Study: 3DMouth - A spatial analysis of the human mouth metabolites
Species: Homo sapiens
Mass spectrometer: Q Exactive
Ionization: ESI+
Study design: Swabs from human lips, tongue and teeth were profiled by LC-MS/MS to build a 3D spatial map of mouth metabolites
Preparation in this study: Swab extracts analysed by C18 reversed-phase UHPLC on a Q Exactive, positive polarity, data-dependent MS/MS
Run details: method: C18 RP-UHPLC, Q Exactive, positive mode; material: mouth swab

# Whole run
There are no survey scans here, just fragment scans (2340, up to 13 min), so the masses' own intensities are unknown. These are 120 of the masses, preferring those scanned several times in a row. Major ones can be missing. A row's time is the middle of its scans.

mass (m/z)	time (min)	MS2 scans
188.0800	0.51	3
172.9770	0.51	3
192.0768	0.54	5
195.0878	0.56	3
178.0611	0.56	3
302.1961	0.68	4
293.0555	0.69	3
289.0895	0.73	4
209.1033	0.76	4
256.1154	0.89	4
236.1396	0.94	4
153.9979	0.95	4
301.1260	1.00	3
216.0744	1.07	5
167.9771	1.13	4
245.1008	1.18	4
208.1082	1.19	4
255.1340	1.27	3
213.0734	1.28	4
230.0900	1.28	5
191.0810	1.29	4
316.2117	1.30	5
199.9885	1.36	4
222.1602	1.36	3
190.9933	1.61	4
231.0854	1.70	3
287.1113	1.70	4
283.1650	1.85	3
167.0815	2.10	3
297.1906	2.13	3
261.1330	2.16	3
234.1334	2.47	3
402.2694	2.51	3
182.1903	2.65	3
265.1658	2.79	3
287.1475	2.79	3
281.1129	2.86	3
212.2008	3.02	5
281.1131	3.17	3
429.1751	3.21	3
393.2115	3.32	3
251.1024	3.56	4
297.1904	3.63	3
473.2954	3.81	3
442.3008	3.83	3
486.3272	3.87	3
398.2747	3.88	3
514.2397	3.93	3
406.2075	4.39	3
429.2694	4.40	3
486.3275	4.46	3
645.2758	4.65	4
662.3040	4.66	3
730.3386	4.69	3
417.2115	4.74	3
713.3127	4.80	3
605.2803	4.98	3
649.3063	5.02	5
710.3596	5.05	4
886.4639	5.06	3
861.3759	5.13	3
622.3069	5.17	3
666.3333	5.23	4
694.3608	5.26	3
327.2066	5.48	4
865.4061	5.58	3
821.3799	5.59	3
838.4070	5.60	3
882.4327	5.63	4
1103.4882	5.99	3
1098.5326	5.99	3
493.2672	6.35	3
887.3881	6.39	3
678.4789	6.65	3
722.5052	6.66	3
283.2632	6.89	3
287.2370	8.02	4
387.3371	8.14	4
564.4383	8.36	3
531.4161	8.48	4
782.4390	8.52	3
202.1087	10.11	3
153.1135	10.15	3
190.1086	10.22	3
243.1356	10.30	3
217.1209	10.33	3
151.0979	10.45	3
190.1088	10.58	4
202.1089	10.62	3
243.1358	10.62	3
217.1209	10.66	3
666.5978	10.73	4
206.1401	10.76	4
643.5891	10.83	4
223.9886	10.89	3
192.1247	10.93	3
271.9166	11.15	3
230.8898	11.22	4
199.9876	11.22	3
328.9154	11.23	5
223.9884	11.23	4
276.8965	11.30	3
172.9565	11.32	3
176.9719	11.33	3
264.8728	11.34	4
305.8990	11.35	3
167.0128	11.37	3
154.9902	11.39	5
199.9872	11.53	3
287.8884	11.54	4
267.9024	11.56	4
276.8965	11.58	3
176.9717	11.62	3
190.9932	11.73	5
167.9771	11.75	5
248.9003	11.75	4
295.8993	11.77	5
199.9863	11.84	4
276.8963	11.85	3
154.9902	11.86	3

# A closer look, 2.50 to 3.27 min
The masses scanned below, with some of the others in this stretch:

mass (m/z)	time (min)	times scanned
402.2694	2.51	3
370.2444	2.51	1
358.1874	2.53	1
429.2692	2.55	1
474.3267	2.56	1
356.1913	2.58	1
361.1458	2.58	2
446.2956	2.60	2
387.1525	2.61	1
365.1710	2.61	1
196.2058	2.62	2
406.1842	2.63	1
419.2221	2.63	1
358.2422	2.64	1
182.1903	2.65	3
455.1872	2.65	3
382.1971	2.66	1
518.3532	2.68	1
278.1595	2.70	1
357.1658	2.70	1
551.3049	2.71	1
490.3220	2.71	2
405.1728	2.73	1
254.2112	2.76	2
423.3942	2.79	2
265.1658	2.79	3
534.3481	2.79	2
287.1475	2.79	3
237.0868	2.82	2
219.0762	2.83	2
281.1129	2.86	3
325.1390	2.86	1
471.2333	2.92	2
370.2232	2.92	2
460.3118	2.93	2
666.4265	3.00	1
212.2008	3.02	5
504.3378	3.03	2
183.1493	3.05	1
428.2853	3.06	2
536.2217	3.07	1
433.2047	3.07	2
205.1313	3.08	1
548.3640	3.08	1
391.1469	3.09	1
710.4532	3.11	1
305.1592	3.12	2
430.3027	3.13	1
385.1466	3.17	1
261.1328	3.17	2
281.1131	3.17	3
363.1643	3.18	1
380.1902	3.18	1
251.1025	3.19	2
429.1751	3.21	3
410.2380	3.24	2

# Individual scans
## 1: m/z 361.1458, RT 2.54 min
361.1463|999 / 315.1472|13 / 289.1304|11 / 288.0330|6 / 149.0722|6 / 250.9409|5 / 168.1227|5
Tentative composition C14H26NaO9+. This scan alone may not settle the call.

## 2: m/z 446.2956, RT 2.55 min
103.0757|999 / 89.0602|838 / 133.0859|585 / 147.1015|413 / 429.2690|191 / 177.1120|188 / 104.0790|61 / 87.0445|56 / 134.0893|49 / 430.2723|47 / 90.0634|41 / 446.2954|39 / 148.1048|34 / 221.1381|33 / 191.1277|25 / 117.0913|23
[M+NH4]+ of C19H40O10, probably nonaethylene glycol monomethyl ether, COCCOCCOCCOCCOCCOCCOCCOCCOCCO. Class: Organooxygen compounds.
Fragment ions:
  m/z 87.0445 C4H7O2+
  m/z 89.0602 C4H9O2+
  m/z 103.0757 C5H11O2+
  m/z 133.0859 C6H13O3+
  m/z 147.1015 C7H15O3+
  m/z 177.1120 C8H17O4+
  m/z 429.2690 C19H41O10+ loss of NH3
  m/z 446.2954 precursor
Candidates for C19H40O10 [M+NH4]+, with the chance of each:
  73% nonaethylene glycol monomethyl ether, COCCOCCOCCOCCOCCOCCOCCOCCOCCO
  27% other

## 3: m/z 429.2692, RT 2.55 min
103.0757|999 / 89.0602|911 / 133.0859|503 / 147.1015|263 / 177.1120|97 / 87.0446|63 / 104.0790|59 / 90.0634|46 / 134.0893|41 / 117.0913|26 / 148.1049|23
Elutes with scan 2, and together they fit one molecule, C19H40O10, as [M+NH4]+ there and [M+H]+ here. [M+H]+ of C19H40O10, probably nonaethylene glycol monomethyl ether, COCCOCCOCCOCCOCCOCCOCCOCCOCCO. Class: Organooxygen compounds.
Fragment ions:
  m/z 87.0446 C4H7O2+
  m/z 89.0602 C4H9O2+
  m/z 103.0757 C5H11O2+
  m/z 133.0859 C6H13O3+
  m/z 147.1015 C7H15O3+
  m/z 177.1120 C8H17O4+
Candidates for C19H40O10 [M+H]+, with the chance of each:
  76% nonaethylene glycol monomethyl ether, COCCOCCOCCOCCOCCOCCOCCOCCOCCO
  24% other

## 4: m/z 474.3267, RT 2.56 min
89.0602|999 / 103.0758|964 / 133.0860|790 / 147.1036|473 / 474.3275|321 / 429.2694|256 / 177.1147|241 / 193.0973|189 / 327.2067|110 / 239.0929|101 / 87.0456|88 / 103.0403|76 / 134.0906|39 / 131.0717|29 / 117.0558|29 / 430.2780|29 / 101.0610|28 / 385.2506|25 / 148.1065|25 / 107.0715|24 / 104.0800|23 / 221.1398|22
Composition C21H48NO10+; not identified further. Class: Organooxygen compounds. This scan alone may not settle the call.
Fragment ions:
  m/z 89.0602 C4H9O2+
  m/z 103.0403 C4H7O3+
  m/z 103.0758 C5H11O2+
  m/z 133.0860 C6H13O3+
  m/z 177.1147 C11H15NO+•
  m/z 239.0929 C12H15O5+
  m/z 429.2694 C19H41O10+ loss of C2H7N
  m/z 474.3275 precursor

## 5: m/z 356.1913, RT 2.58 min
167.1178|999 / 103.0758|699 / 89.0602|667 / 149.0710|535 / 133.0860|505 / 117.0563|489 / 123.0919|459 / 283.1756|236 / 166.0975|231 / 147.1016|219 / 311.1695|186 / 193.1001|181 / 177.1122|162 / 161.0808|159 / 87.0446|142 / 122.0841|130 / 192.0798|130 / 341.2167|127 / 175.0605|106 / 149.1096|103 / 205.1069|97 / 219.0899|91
Likely formula C14H26O9 ([M+NH4]+, ion C14H30NO9+).

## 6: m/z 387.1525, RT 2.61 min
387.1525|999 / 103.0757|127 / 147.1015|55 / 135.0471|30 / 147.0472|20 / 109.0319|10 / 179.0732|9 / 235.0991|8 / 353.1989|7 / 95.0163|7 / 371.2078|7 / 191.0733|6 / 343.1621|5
Likely formula C18H24N2O6 ([M+Na]+, ion C18H24N2NaO6+). This ion alone may not settle the call.
Fragment ions:
  m/z 103.0757 C5H11O2+
  m/z 147.1015 C7H15O3+
  m/z 343.1621 C17H24N2NaO4+ loss of CO2
  m/z 387.1525 precursor

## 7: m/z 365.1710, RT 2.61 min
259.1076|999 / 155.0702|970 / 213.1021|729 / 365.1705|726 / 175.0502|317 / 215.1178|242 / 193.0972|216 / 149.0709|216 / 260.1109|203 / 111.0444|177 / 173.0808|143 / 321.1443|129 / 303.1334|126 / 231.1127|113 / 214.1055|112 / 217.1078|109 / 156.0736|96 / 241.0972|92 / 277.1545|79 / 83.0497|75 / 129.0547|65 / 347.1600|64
Elutes with scan 6, and the two masses fit one molecule, C18H24N2O6, as [M+Na]+ there and [M+H]+ here. The ion is then C18H25N2O6+.
Fragment ions:
  m/z 83.0497 C5H7O+
  m/z 111.0444 C6H7O2+
  m/z 129.0547 C6H9O3+
  m/z 149.0709 C8H9N2O+
  m/z 155.0702 C8H11O3+
  m/z 173.0808 C8H13O4+
  m/z 175.0502 C9H7N2O2+
  m/z 193.0972 C10H13N2O2+
  m/z 213.1021 C13H13N2O+
  m/z 215.1178 C13H15N2O+
  m/z 217.1078 C10H17O5+
  m/z 231.1127 C13H15N2O2+
  m/z 259.1076 C14H15N2O3+
  m/z 277.1545 C15H21N2O3+ loss of C3H4O3
  m/z 303.1334 C16H19N2O4+ loss of C2H6O2
  m/z 321.1443 C16H21N2O5+ loss of C2H4O
  m/z 347.1600 C18H23N2O5+ loss of H2O
  m/z 365.1705 precursor

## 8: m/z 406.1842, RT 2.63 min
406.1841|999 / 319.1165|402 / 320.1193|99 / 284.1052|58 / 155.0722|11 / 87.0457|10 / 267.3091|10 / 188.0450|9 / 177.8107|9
Tentative composition C19H29NNaO7+. This ion alone may not settle the call.
Fragment ions:
  m/z 284.1052 C17H16O4+•
  m/z 319.1165 C15H20NaO6+ loss of C4H9NO
  m/z 406.1841 precursor

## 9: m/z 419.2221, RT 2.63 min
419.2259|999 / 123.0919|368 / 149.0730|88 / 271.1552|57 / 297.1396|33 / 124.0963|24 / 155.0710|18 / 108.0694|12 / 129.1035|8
Tentative composition C18H36NaO9+. This ion alone may not settle the call.

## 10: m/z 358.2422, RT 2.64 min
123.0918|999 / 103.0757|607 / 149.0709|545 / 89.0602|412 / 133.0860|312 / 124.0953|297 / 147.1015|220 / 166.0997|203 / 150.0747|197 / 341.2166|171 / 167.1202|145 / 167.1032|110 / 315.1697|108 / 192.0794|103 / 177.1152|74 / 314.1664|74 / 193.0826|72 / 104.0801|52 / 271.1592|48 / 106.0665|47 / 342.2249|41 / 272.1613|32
Likely formula C15H32O8 ([M+NH4]+, ion C15H36NO8+).

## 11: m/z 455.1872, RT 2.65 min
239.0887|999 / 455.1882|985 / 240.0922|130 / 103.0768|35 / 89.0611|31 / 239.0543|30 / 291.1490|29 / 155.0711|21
Tentative composition C20H32NaO10+.
Fragment ions:
  m/z 239.0887 C10H16NaO5+
  m/z 455.1882 precursor

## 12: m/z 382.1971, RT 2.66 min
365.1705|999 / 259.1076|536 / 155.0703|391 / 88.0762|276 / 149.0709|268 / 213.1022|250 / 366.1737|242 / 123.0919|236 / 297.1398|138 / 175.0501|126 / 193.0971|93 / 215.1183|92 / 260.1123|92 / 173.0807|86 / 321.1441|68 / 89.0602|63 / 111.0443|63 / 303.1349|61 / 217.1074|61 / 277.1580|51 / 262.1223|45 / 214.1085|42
Comes out with scan 6, and together they fit one molecule, C18H24N2O6, as [M+Na]+ there and [M+NH4]+ here. The ion is then C18H28N3O6+.
Fragment ions:
  m/z 88.0762 C4H10NO+
  m/z 89.0602 C4H9O2+
  m/z 111.0443 C6H7O2+
  m/z 123.0919 C7H11N2+
  m/z 149.0709 C8H9N2O+
  m/z 155.0703 C8H11O3+
  m/z 173.0807 C8H13O4+
  m/z 175.0501 C9H7N2O2+
  m/z 193.0971 C10H13N2O2+
  m/z 215.1183 C13H15N2O+
  m/z 217.1074 C10H17O5+
  m/z 303.1349 C16H19N2O4+
  m/z 321.1441 C16H21N2O5+ loss of C2H7NO
  m/z 365.1705 C18H25N2O6+ loss of NH3

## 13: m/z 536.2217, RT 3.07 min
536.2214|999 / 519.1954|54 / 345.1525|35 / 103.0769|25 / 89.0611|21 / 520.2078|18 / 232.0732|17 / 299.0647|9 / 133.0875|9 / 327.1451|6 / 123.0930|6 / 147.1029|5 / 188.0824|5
Likely formula C23H35N3O10 ([M+Na]+, ion C23H35N3NaO10+). This ion alone may not settle the call.
Fragment ions:
  m/z 123.0930 C7H11N2+
  m/z 147.1029 C7H15O3+
  m/z 188.0824 C10H10N3O+
  m/z 299.0647 C13H12N2NaO5+
  m/z 327.1451 C16H23O7+
  m/z 519.1954 C23H32N2NaO10+ loss of NH3
  m/z 536.2214 precursor

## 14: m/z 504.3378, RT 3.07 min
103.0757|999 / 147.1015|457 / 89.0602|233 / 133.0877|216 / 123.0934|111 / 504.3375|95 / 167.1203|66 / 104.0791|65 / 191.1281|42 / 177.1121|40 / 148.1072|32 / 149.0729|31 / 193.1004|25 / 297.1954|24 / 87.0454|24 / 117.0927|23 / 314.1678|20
Likely formula C22H46O11 ([M+NH4]+, ion C22H50NO11+). Class: Organooxygen compounds.
Fragment ions:
  m/z 89.0602 C4H9O2+
  m/z 103.0757 C5H11O2+
  m/z 147.1015 C7H15O3+
  m/z 177.1121 C8H17O4+
  m/z 191.1281 C9H19O4+
  m/z 504.3375 precursor
Candidates for C22H46O11 [M+NH4]+, with the chance of each:
  27% COCCOCCOCCOCCOCCOCCOCCOCCOCCOCCOC
  73% other

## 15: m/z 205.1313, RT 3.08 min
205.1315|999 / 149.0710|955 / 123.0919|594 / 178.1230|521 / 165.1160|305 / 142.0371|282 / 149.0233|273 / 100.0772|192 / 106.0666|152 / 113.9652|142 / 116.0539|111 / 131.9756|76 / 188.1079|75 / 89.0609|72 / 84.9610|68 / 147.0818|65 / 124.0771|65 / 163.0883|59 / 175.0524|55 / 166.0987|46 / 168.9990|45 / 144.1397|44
Composition C10H18N2NaO+; not identified further. This scan alone may not settle the call. Some main peaks are unassigned, so the spectrum may be mixed.

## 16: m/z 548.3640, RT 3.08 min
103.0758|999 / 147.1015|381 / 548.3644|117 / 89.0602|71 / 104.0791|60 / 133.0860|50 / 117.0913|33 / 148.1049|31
[M+NH4]+ of C24H50O12; best candidate, uncertain: COCCOCCOCCOCCOCCOCCOCCOCCOCCOCCOCCOC. Class: Organooxygen compounds.
Fragment ions:
  m/z 89.0602 C4H9O2+
  m/z 103.0758 C5H11O2+
  m/z 133.0860 C6H13O3+
  m/z 147.1015 C7H15O3+
  m/z 548.3644 precursor
Candidates for C24H50O12 [M+NH4]+, with the chance of each:
  56% COCCOCCOCCOCCOCCOCCOCCOCCOCCOCCOCCOC
  44% other

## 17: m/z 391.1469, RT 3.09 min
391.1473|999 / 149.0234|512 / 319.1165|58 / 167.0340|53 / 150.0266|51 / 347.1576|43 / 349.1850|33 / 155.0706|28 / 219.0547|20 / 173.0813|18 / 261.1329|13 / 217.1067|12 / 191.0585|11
Unknown.

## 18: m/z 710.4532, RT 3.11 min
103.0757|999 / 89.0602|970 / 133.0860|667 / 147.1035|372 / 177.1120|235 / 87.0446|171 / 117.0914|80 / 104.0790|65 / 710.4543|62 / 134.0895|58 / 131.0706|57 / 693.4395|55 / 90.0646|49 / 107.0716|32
[M+NH4]+ of C31H64O16; best candidate, uncertain: COCCOCCOCCOCCOCCOCCOCCOCCOCCOCCOCCOCCOCCOCCOCCO. Class: Organooxygen compounds.
Fragment ions:
  m/z 87.0446 C4H7O2+
  m/z 89.0602 C4H9O2+
  m/z 103.0757 C5H11O2+
  m/z 117.0914 C6H13O2+
  m/z 131.0706 C6H11O3+
  m/z 133.0860 C6H13O3+
  m/z 177.1120 C8H17O4+
  m/z 710.4543 precursor
Candidates for C31H64O16 [M+NH4]+, with the chance of each:
  62% COCCOCCOCCOCCOCCOCCOCCOCCOCCOCCOCCOCCOCCOCCOCCO
  38% other

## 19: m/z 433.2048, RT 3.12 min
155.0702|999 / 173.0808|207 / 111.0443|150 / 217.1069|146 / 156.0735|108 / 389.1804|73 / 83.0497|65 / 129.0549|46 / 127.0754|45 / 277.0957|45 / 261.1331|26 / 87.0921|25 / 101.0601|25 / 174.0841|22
[M+H]+ of C20H32O10; best candidate, uncertain: 1,4,7,14,17,20-hexaoxacyclohexacosane-8,13,21,26-tetrone, O=C1CCCCC(=O)OCCOCCOC(=O)CCCCC(=O)OCCOCCO1. Class: Carboxylic acids and derivatives.
Fragment ions:
  m/z 83.0497 C5H7O+
  m/z 111.0443 C6H7O2+
  m/z 127.0754 C7H11O2+
  m/z 129.0549 C6H9O3+
  m/z 155.0702 C8H11O3+
  m/z 173.0808 C8H13O4+
  m/z 217.1069 C10H17O5+
  m/z 389.1804 C18H29O9+ loss of C2H4O
Candidates for C20H32O10 [M+H]+, with the chance of each:
  67% 1,4,7,14,17,20-hexaoxacyclohexacosane-8,13,21,26-tetrone, O=C1CCCCC(=O)OCCOCCOC(=O)CCCCC(=O)OCCOCCO1
  33% other

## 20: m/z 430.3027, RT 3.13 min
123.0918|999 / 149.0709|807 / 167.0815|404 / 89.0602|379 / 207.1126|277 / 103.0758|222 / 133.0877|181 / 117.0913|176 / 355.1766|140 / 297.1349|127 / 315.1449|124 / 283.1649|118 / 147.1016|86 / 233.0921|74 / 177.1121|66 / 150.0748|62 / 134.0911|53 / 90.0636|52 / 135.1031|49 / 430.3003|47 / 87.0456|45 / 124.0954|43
Composition C19H44NO9+; not identified further. This scan alone may not settle the call. Some main peaks are unassigned, so the spectrum may be mixed.

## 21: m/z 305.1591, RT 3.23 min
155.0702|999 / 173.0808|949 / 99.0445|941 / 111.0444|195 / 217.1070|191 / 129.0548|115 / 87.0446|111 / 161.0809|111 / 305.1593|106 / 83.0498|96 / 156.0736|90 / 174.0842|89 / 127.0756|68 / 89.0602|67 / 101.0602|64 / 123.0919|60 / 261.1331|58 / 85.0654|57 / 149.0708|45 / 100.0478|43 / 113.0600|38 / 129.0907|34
Tentative composition C14H25O7+.
Fragment ions:
  m/z 83.0498 C5H7O+
  m/z 85.0654 C5H9O+
  m/z 87.0446 C4H7O2+
  m/z 89.0602 C4H9O2+
  m/z 99.0445 C5H7O2+
  m/z 101.0602 C5H9O2+
  m/z 111.0444 C6H7O2+
  m/z 127.0756 C7H11O2+
  m/z 129.0548 C6H9O3+
  m/z 155.0702 C8H11O3+
  m/z 161.0809 C7H13O4+
  m/z 173.0808 C8H13O4+
  m/z 217.1070 C10H17O5+ loss of C4H8O2
  m/z 261.1331 C12H21O6+ loss of C2H4O
  m/z 305.1593 precursor

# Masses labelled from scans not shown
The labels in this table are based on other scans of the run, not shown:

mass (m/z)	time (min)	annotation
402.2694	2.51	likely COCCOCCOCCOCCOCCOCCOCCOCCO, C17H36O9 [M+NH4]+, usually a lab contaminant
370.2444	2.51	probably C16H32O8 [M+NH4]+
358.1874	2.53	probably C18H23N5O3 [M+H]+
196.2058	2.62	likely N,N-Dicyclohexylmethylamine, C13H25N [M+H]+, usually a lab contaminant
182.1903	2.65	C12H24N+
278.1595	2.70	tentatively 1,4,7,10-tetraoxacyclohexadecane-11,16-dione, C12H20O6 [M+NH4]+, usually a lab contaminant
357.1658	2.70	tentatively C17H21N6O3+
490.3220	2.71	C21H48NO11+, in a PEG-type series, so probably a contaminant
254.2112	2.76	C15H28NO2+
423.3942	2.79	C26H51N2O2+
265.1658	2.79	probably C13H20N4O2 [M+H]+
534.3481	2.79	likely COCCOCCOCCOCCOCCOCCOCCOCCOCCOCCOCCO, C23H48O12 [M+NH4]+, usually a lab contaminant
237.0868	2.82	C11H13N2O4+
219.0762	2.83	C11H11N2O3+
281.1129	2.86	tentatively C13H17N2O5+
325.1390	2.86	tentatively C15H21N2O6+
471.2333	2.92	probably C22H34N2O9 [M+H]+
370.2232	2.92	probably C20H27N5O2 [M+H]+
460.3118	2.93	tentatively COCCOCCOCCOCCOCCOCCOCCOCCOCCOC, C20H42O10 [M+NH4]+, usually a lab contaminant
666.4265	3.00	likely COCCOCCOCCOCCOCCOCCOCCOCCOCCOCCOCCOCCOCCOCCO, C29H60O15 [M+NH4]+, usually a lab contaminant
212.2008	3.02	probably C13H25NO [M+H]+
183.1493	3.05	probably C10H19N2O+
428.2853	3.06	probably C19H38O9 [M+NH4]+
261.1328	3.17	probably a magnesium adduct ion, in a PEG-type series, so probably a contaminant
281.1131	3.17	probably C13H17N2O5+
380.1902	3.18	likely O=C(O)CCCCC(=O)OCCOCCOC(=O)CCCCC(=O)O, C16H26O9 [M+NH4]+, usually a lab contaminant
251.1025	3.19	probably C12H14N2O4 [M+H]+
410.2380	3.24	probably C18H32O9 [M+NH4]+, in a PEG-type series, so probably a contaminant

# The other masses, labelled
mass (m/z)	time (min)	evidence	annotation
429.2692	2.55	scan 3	likely nonaethylene glycol monomethyl ether, C19H40O10 [M+H]+, usually a lab contaminant
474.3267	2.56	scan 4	probably C21H48NO10+
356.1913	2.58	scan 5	probably C14H26O9 [M+NH4]+
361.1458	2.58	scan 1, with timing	probably [M+Na]+ of the molecule that gives 356.1913 (C14H26O9)
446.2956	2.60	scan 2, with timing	probably [M+NH4]+ of the molecule that gives 429.2692 (likely nonaethylene glycol monomethyl ether), usually a lab contaminant
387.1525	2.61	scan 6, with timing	probably [M+Na]+ of the molecule that gives 365.1710 (C18H24N2O6)
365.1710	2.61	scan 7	probably C18H24N2O6 [M+H]+
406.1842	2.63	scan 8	tentatively C19H29NNaO7+
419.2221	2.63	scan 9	tentatively C18H36NaO9+
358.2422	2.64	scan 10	probably C15H32O8 [M+NH4]+, in a PEG-type series, so probably a contaminant
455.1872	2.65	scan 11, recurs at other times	tentatively C20H32NaO10+ (perhaps background, or a peak's tail)
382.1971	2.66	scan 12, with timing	probably [M+NH4]+ of the molecule that gives 365.1710 (C18H24N2O6)
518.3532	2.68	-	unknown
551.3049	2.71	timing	probably [2M+Na]+ of the molecule that gives 265.1658 (C13H20N4O2)
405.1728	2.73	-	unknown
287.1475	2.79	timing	probably [M+Na]+ of the molecule that gives 265.1658 (C13H20N4O2)
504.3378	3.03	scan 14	probably C22H46O11 [M+NH4]+, in a PEG-type series, so probably a contaminant
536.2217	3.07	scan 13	probably C23H35N3O10 [M+Na]+
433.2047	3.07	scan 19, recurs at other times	tentatively 1,4,7,14,17,20-hexaoxacyclohexacosane-8,13,21,26-tetrone, C20H32O10 [M+H]+, usually a lab contaminant (perhaps background, or a peak's tail)
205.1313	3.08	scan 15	probably C10H18N2NaO+ (the spectrum may be mixed)
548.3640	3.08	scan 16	tentatively COCCOCCOCCOCCOCCOCCOCCOCCOCCOCCOCCOC, C24H50O12 [M+NH4]+, usually a lab contaminant
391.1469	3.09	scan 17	unknown
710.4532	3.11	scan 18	tentatively COCCOCCOCCOCCOCCOCCOCCOCCOCCOCCOCCOCCOCCOCCOCCO, C31H64O16 [M+NH4]+, usually a lab contaminant
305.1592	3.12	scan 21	tentatively C14H25O7+, in a PEG-type series, so probably a contaminant
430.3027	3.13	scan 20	probably C19H44NO9+ (the spectrum may be mixed)
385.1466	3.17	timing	probably [M+Na]+ of the molecule that gives 380.1902 (likely O=C(O)CCCCC(=O)OCCOCCOC(=O)CCCCC(=O)O), usually a lab contaminant
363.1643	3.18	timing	probably [M+H]+ of the molecule that gives 380.1902 (likely O=C(O)CCCCC(=O)OCCOCCOC(=O)CCCCC(=O)O), usually a lab contaminant
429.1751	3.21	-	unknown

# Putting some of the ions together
- At 2.55 min, 2 masses probably come from one molecule, likely nonaethylene glycol monomethyl ether (C19H40O10), usually a lab contaminant: 429.2692 [M+H]+ and 446.2956 [M+NH4]+.
- At 2.58 min, 2 masses probably come from one molecule, C14H26O9: 356.1913 [M+NH4]+ and 361.1458 [M+Na]+.
- At 2.61 min, 3 masses probably come from one molecule, C18H24N2O6: 365.1710 [M+H]+, 387.1525 [M+Na]+ and 382.1971 [M+NH4]+.
- At 2.79 min, 3 masses probably come from one molecule, C13H20N4O2: 265.1658 [M+H]+, 287.1475 [M+Na]+ and 551.3049 [2M+Na]+.
- At 3.18 min, 3 masses probably come from one molecule, likely O=C(O)CCCCC(=O)OCCOCCOC(=O)CCCCC(=O)O (C16H26O9), usually a lab contaminant: 380.1902 [M+NH4]+, 363.1643 [M+H]+ and 385.1466 [M+Na]+.